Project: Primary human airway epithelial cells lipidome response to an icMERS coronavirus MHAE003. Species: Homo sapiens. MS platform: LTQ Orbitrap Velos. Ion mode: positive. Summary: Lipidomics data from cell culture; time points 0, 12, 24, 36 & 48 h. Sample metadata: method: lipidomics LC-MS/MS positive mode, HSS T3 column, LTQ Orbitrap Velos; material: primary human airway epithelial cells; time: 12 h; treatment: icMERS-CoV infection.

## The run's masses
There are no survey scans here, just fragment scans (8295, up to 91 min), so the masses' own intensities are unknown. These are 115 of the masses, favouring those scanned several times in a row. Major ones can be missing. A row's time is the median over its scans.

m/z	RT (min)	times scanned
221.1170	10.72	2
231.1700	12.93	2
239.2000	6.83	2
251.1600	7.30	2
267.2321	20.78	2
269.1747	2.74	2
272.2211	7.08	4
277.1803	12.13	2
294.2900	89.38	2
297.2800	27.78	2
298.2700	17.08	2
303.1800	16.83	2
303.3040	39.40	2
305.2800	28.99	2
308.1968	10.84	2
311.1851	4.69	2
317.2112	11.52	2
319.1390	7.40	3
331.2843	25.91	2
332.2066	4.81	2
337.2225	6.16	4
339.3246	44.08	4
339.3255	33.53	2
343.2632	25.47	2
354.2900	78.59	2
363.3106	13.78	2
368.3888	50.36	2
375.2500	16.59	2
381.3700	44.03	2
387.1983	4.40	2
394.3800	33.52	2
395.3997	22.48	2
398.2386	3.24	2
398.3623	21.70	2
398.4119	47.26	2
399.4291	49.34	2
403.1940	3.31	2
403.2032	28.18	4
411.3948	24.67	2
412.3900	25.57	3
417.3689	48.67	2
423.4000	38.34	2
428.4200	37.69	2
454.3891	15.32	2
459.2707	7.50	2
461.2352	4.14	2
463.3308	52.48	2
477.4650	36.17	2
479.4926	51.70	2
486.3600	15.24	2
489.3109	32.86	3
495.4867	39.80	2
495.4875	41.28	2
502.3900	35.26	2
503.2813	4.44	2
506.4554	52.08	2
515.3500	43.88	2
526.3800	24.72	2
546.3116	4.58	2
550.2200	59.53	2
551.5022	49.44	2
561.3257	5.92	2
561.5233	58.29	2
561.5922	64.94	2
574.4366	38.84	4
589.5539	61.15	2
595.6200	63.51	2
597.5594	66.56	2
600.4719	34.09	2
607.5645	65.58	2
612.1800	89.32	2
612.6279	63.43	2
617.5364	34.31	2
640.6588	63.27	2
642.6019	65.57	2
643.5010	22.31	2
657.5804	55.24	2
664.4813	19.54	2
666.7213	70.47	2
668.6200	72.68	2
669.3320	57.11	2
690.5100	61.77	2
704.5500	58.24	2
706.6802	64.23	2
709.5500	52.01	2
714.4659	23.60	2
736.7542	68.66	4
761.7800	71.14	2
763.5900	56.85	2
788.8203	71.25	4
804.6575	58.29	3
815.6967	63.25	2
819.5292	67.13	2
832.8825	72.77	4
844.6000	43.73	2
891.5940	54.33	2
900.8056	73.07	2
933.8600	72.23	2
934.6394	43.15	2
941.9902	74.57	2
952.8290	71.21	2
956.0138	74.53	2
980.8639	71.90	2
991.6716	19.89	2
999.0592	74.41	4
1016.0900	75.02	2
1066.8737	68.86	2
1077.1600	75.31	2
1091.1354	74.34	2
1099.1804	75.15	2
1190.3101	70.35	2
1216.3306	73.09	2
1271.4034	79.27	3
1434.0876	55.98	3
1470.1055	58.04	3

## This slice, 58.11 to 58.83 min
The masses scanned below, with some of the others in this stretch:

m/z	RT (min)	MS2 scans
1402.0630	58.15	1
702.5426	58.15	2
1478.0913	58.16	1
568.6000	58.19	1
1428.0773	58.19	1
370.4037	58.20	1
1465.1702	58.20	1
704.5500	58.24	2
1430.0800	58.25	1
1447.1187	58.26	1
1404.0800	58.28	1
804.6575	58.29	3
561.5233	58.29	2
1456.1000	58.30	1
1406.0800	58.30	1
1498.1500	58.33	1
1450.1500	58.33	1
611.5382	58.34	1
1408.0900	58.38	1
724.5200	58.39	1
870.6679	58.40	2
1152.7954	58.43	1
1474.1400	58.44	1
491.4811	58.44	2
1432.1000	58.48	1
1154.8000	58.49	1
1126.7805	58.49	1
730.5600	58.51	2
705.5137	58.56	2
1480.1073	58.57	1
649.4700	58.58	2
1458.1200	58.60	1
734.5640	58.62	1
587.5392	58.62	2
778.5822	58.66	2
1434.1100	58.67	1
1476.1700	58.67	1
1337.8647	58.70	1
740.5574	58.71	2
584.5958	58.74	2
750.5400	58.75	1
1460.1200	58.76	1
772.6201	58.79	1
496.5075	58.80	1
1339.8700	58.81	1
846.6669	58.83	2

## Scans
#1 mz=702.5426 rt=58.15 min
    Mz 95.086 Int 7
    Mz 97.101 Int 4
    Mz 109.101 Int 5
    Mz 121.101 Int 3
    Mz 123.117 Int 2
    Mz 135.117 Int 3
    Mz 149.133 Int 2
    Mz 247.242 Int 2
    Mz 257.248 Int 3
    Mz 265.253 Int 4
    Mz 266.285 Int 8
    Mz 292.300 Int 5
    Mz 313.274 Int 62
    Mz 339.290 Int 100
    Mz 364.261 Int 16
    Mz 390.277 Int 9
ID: The ion is C39H77NO7P+. (p = 0.99). Likely class: Glycerophospholipids.
Peaks:
390.277 C20H41NO4P+
339.290 C21H39O3+
313.274 C19H37O3+
292.300 C20H38N+
266.285 C18H36N+
109.101 C8H13+
97.101 C7H13+
95.086 C7H11+

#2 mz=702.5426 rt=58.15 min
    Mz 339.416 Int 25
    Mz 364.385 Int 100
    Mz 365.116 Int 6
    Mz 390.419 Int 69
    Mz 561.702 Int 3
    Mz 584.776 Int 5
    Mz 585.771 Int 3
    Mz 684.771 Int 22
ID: The ion is C39H77NO7P+. A better scan would help confirm this. Some main peaks are unassigned, so the spectrum may be mixed.

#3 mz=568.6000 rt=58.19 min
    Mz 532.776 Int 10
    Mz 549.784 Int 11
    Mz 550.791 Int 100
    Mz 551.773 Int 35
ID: Reads as inorganic or metal-containing ion. (p = 0.80)

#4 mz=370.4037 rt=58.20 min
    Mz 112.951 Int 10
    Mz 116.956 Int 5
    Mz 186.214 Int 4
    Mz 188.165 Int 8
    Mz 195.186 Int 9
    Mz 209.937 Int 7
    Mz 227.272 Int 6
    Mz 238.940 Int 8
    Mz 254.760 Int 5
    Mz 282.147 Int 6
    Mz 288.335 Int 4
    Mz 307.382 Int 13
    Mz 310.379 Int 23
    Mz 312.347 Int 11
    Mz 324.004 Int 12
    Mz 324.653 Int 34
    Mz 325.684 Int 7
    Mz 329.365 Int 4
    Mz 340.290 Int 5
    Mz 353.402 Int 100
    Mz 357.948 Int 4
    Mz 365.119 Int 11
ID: Best ion formula, uncertain: C24H52NO+.

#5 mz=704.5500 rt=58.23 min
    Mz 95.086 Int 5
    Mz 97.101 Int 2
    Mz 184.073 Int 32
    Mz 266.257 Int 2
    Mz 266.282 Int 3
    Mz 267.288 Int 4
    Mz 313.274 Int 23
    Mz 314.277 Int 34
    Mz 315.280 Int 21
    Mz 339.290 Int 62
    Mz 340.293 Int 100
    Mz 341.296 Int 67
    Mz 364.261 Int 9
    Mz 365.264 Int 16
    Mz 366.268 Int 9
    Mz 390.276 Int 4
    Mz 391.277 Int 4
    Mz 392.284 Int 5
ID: Best ion formula, uncertain: C39H77NO7P+. The selected precursor is its M+2 isotope peak. (p = 0.53)

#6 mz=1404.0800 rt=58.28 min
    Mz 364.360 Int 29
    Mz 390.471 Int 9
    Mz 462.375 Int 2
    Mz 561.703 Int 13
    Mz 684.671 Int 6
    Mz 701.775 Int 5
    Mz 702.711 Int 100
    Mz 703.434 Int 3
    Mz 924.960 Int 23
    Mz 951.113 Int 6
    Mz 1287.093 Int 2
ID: The ion is C78H153N2O14P2+. This ion alone may not settle the call. Some main peaks are unassigned, so the spectrum may be mixed.

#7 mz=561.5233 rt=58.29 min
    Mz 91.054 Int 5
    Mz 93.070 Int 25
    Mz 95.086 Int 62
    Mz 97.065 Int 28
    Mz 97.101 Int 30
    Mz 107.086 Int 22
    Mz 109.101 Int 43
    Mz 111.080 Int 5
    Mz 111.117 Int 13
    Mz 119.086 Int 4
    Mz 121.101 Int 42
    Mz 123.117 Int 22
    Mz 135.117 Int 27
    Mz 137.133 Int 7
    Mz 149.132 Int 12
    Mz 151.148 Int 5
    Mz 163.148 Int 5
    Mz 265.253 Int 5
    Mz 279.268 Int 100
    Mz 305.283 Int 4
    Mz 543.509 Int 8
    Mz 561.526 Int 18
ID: C37H69O3+; most likely C37H68O3 as [M+H]+. No structure assigned. (p = 0.82).
Peaks:
561.526 C37H69O3+ precursor
279.268 C19H35O+
265.253 C18H33O+
163.148 C12H19+
151.148 C11H19+
149.132 C11H17+
137.133 C10H17+
135.117 C10H15+
123.117 C9H15+
121.101 C9H13+
119.086 C9H11+
111.117 C8H15+
111.080 C7H11O+
109.101 C8H13+
107.086 C8H11+
97.101 C7H13+
97.065 C6H9O+
95.086 C7H11+
93.070 C7H9+
91.054 C7H7+

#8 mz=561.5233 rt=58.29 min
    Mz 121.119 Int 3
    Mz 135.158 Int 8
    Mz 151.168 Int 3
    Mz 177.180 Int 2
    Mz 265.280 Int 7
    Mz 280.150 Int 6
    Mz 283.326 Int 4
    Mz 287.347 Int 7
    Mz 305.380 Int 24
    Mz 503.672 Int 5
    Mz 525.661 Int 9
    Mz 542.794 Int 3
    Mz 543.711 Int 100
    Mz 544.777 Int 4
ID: Best ion formula, uncertain: C37H69O3+. A better scan would help confirm this. Some main peaks are unassigned, so the spectrum may be mixed.

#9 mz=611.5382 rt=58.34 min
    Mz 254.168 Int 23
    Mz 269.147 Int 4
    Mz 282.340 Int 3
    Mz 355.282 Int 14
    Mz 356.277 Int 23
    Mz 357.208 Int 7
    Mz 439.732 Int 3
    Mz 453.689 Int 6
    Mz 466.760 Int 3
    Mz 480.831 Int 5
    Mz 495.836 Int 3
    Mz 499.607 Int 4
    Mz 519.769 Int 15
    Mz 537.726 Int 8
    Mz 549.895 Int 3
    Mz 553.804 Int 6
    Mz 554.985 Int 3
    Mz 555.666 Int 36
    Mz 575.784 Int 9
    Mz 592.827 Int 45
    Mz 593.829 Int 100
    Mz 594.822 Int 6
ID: Reads as inorganic or metal-containing ion. (p = 0.65)

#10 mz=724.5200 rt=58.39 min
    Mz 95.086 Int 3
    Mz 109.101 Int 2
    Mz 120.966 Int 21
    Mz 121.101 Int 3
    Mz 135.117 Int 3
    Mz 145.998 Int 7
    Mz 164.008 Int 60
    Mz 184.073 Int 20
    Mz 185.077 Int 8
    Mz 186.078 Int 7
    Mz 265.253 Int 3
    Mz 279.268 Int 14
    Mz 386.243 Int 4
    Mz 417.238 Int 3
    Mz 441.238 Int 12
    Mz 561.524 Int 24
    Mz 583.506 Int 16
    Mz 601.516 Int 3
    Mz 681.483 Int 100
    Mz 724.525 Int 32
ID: The ion is C39H76NNaO7P+. (p = 0.97). Likely class: Glycerophospholipids.
Peaks:
724.525 C39H76NNaO7P+ precursor
681.483 C37H71NaO7P+ (loss of C2H5N)
583.506 C37H68NaO3+ (loss of C2H8NO4P)
441.238 C21H39NaO6P+
386.243 C18H38NNaO4P+
279.268 C19H35O+
164.008 C2H8NNaO4P+
145.998 C2H6NNaO3P+

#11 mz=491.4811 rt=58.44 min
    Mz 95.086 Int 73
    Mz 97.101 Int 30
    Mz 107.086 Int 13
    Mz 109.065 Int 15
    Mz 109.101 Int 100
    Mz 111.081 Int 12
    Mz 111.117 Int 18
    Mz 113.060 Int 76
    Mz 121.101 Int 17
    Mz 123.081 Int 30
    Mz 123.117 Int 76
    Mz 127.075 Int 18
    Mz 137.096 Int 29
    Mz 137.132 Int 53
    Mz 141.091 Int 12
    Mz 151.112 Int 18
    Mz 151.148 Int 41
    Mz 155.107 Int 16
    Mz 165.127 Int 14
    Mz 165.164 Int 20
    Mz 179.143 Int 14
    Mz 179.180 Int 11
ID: Best ion formula, uncertain: C33H63O2+. (p = 0.79).
Peaks:
179.180 C13H23+
179.143 C12H19O+
165.164 C12H21+
165.127 C11H17O+
155.107 C9H15O2+
151.148 C11H19+
151.112 C10H15O+
141.091 C8H13O2+
137.132 C10H17+
137.096 C9H13O+
127.075 C7H11O2+
123.117 C9H15+
123.081 C8H11O+
121.101 C9H13+
113.060 C6H9O2+
111.117 C8H15+
111.081 C7H11O+
109.101 C8H13+
109.065 C7H9O+
107.086 C8H11+
97.101 C7H13+
95.086 C7H11+

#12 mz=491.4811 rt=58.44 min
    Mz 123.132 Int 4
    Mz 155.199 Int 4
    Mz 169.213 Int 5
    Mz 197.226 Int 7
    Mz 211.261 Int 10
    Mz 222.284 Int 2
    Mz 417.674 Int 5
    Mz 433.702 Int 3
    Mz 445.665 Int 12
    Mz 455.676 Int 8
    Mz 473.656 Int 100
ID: Best ion formula, uncertain: C33H63O2+. A better scan would help confirm this. Some main peaks are unassigned, so the spectrum may be mixed.

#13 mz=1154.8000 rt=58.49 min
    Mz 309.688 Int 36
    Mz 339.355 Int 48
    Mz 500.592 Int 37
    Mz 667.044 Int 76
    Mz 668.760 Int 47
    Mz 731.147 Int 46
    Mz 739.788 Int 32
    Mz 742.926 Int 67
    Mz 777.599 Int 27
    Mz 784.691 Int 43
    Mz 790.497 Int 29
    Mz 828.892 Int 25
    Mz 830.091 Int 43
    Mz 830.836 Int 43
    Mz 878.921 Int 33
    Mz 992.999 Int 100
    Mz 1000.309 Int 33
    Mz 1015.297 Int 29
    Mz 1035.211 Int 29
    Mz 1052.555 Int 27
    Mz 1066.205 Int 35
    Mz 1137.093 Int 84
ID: Best ion formula, uncertain: C54H104N15O12+. Some main peaks are unassigned, so the spectrum may be mixed.

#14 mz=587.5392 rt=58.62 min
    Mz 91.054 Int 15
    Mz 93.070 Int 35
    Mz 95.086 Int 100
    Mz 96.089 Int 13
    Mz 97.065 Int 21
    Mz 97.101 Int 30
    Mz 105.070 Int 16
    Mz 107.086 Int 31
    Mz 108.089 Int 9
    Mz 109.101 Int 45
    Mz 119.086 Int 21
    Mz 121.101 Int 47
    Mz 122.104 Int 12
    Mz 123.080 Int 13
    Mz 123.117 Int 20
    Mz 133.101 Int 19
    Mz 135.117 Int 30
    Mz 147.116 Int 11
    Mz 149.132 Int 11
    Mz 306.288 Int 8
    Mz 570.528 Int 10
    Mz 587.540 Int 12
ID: Best ion formula, uncertain: C39H71O3+. (p = 0.71).
Peaks:
587.540 C39H71O3+ precursor
149.132 C11H17+
135.117 C10H15+
133.101 C10H13+
123.117 C9H15+
123.080 C8H11O+
121.101 C9H13+
119.086 C9H11+
109.101 C8H13+
107.086 C8H11+
105.070 C8H9+
97.101 C7H13+
97.065 C6H9O+
95.086 C7H11+
93.070 C7H9+
91.054 C7H7+

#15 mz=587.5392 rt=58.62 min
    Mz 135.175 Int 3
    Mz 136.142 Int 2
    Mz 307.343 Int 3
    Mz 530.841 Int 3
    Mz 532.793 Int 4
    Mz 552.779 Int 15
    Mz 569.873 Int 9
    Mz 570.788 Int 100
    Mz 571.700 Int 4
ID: Reads as inorganic or metal-containing ion. (p = 0.65)

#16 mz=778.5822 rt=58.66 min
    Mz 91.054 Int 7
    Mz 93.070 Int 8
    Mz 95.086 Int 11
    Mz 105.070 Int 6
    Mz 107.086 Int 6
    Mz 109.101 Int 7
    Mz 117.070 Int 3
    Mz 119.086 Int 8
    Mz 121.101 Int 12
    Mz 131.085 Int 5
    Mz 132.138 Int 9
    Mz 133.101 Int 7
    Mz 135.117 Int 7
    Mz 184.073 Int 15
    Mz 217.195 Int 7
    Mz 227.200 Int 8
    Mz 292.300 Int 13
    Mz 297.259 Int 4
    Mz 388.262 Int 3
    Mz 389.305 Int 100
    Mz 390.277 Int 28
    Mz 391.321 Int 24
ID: Small ions: 135.117 C10H15+, 133.101 C10H13+, 132.138 C7H18NO+, 121.101 C9H13+, 119.086 C9H11+, 109.101 C8H13+, 107.086 C8H11+, 105.070 C8H9+, 95.086 C7H11+, 93.070 C7H9+, 91.054 C7H7+.

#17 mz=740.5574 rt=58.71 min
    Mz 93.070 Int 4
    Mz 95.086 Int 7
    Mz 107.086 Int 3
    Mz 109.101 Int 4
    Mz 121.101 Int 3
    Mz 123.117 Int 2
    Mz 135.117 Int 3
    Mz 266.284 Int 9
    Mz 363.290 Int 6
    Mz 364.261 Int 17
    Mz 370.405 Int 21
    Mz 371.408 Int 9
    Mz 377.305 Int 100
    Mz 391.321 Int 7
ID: The ion is C42H79NO7P+. (p = 0.99). Likely class: Glycerophospholipids.
Peaks:
391.321 C25H43O3+
377.305 C24H41O3+
370.405 C24H52NO+
364.261 C18H39NO4P+
363.290 C23H39O3+
266.284 C18H36N+
95.086 C7H11+

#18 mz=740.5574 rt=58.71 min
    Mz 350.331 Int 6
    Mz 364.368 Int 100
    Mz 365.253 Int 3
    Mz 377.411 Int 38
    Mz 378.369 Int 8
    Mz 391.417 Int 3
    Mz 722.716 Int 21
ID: The ion is C42H79NO7P+. A better scan would help confirm this. (p = 0.97)

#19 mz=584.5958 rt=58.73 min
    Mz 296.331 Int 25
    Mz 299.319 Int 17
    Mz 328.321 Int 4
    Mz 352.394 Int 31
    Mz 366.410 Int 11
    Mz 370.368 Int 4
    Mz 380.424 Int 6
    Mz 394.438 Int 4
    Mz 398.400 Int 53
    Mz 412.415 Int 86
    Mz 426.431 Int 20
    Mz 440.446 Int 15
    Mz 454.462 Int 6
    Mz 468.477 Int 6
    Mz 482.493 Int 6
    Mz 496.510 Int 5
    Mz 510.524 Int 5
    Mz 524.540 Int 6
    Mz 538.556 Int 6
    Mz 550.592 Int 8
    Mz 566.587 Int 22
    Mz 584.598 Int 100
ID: Best ion formula, uncertain: C37H78NO3+. A better scan would help confirm this. (p = 0.76).
Peaks:
584.598 C37H78NO3+ precursor
566.587 C37H76NO2+ (loss of H2O)
538.556 C35H72NO2+ (loss of C2H6O)
524.540 C34H70NO2+ (loss of C3H8O)
510.524 C33H68NO2+ (loss of C4H10O)
496.510 C32H66NO2+ (loss of C5H12O)
482.493 C31H64NO2+ (loss of C6H14O)
468.477 C30H62NO2+ (loss of C7H16O)
454.462 C29H60NO2+ (loss of C8H18O)
440.446 C28H58NO2+ (loss of C9H20O)
426.431 C27H56NO2+ (loss of C10H22O)
412.415 C26H54NO2+ (loss of C11H24O)
398.400 C25H52NO2+ (loss of C12H26O)
380.424 C26H54N+
370.368 C23H48NO2+
366.410 C25H52N+
352.394 C24H50N+
328.321 C20H42NO2+
296.331 C20H42N+

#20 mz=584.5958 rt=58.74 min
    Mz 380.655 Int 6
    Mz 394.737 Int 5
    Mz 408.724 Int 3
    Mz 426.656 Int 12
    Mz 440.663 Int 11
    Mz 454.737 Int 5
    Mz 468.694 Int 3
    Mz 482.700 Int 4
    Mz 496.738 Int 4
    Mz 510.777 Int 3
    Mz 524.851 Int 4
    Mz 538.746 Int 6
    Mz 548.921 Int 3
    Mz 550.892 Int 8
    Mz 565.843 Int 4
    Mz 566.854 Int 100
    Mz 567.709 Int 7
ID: Reads as inorganic or metal-containing ion. (p = 0.65)

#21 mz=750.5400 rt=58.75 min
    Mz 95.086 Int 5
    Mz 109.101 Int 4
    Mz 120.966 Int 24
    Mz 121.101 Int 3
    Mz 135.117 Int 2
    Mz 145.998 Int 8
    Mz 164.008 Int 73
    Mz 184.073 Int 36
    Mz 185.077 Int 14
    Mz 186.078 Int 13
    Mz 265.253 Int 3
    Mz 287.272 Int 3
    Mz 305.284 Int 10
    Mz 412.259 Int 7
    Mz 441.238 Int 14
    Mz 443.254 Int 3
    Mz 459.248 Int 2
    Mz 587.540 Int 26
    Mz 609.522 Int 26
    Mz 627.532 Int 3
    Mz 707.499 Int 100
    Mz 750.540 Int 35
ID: Best ion formula, uncertain: C41H78NNaO7P+. (p = 0.90). Likely class: Glycerophospholipids. A better scan would help confirm this.
Peaks:
750.540 C41H78NNaO7P+ precursor
707.499 C39H73NaO7P+ (loss of C2H5N)
609.522 C39H70NaO3+ (loss of C2H8NO4P)
305.284 C21H37O+
164.008 C2H8NNaO4P+
145.998 C2H6NNaO3P+
95.086 C7H11+

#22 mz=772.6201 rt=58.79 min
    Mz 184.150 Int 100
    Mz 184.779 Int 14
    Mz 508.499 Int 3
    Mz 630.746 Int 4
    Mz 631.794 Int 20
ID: Best ion formula, uncertain: C44H87NO7P+. Some main peaks are unassigned, so the spectrum may be mixed.

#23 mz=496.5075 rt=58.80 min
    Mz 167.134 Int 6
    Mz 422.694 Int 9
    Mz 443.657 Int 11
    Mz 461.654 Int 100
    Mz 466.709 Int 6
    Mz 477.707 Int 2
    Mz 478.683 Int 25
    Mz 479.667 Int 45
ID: Reads as inorganic or metal-containing ion. (p = 0.65)

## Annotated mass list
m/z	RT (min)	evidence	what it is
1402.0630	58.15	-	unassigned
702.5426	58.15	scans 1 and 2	C39H77NO7P+
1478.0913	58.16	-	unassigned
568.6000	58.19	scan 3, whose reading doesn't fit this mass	unassigned
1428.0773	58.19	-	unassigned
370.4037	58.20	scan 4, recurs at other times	tentatively C24H52NO+ (perhaps background, or a peak's tail)
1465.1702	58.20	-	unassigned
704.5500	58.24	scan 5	perhaps an isotope peak of C39H77NO7P+
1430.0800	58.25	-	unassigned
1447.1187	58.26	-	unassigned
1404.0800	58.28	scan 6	probably C78H153N2O14P2+ (the spectrum may be mixed)
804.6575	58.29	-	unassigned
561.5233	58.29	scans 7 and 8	probably C37H68O3 [M+H]+
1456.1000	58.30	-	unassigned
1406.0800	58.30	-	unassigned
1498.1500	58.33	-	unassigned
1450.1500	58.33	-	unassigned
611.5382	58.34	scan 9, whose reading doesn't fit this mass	unassigned
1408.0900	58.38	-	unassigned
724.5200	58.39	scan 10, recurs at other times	C39H76NNaO7P+ (perhaps background, or a peak's tail)
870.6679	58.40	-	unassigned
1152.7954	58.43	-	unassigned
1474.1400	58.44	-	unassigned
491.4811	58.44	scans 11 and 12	tentatively C33H63O2+
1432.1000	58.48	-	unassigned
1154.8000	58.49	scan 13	tentatively C54H104N15O12+ (the spectrum may be mixed)
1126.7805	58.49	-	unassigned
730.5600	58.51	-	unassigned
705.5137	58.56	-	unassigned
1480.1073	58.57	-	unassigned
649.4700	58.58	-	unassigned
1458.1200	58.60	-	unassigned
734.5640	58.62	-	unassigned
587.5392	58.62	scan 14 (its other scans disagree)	tentatively C39H71O3+
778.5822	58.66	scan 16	unassigned
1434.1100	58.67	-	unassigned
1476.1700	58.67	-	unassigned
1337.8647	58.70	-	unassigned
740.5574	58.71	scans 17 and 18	C42H79NO7P+
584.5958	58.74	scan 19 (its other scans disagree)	tentatively C37H78NO3+
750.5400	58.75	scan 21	tentatively C41H78NNaO7P+
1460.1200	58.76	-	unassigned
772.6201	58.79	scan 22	tentatively C44H87NO7P+ (the spectrum may be mixed)
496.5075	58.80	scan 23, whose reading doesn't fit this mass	unassigned
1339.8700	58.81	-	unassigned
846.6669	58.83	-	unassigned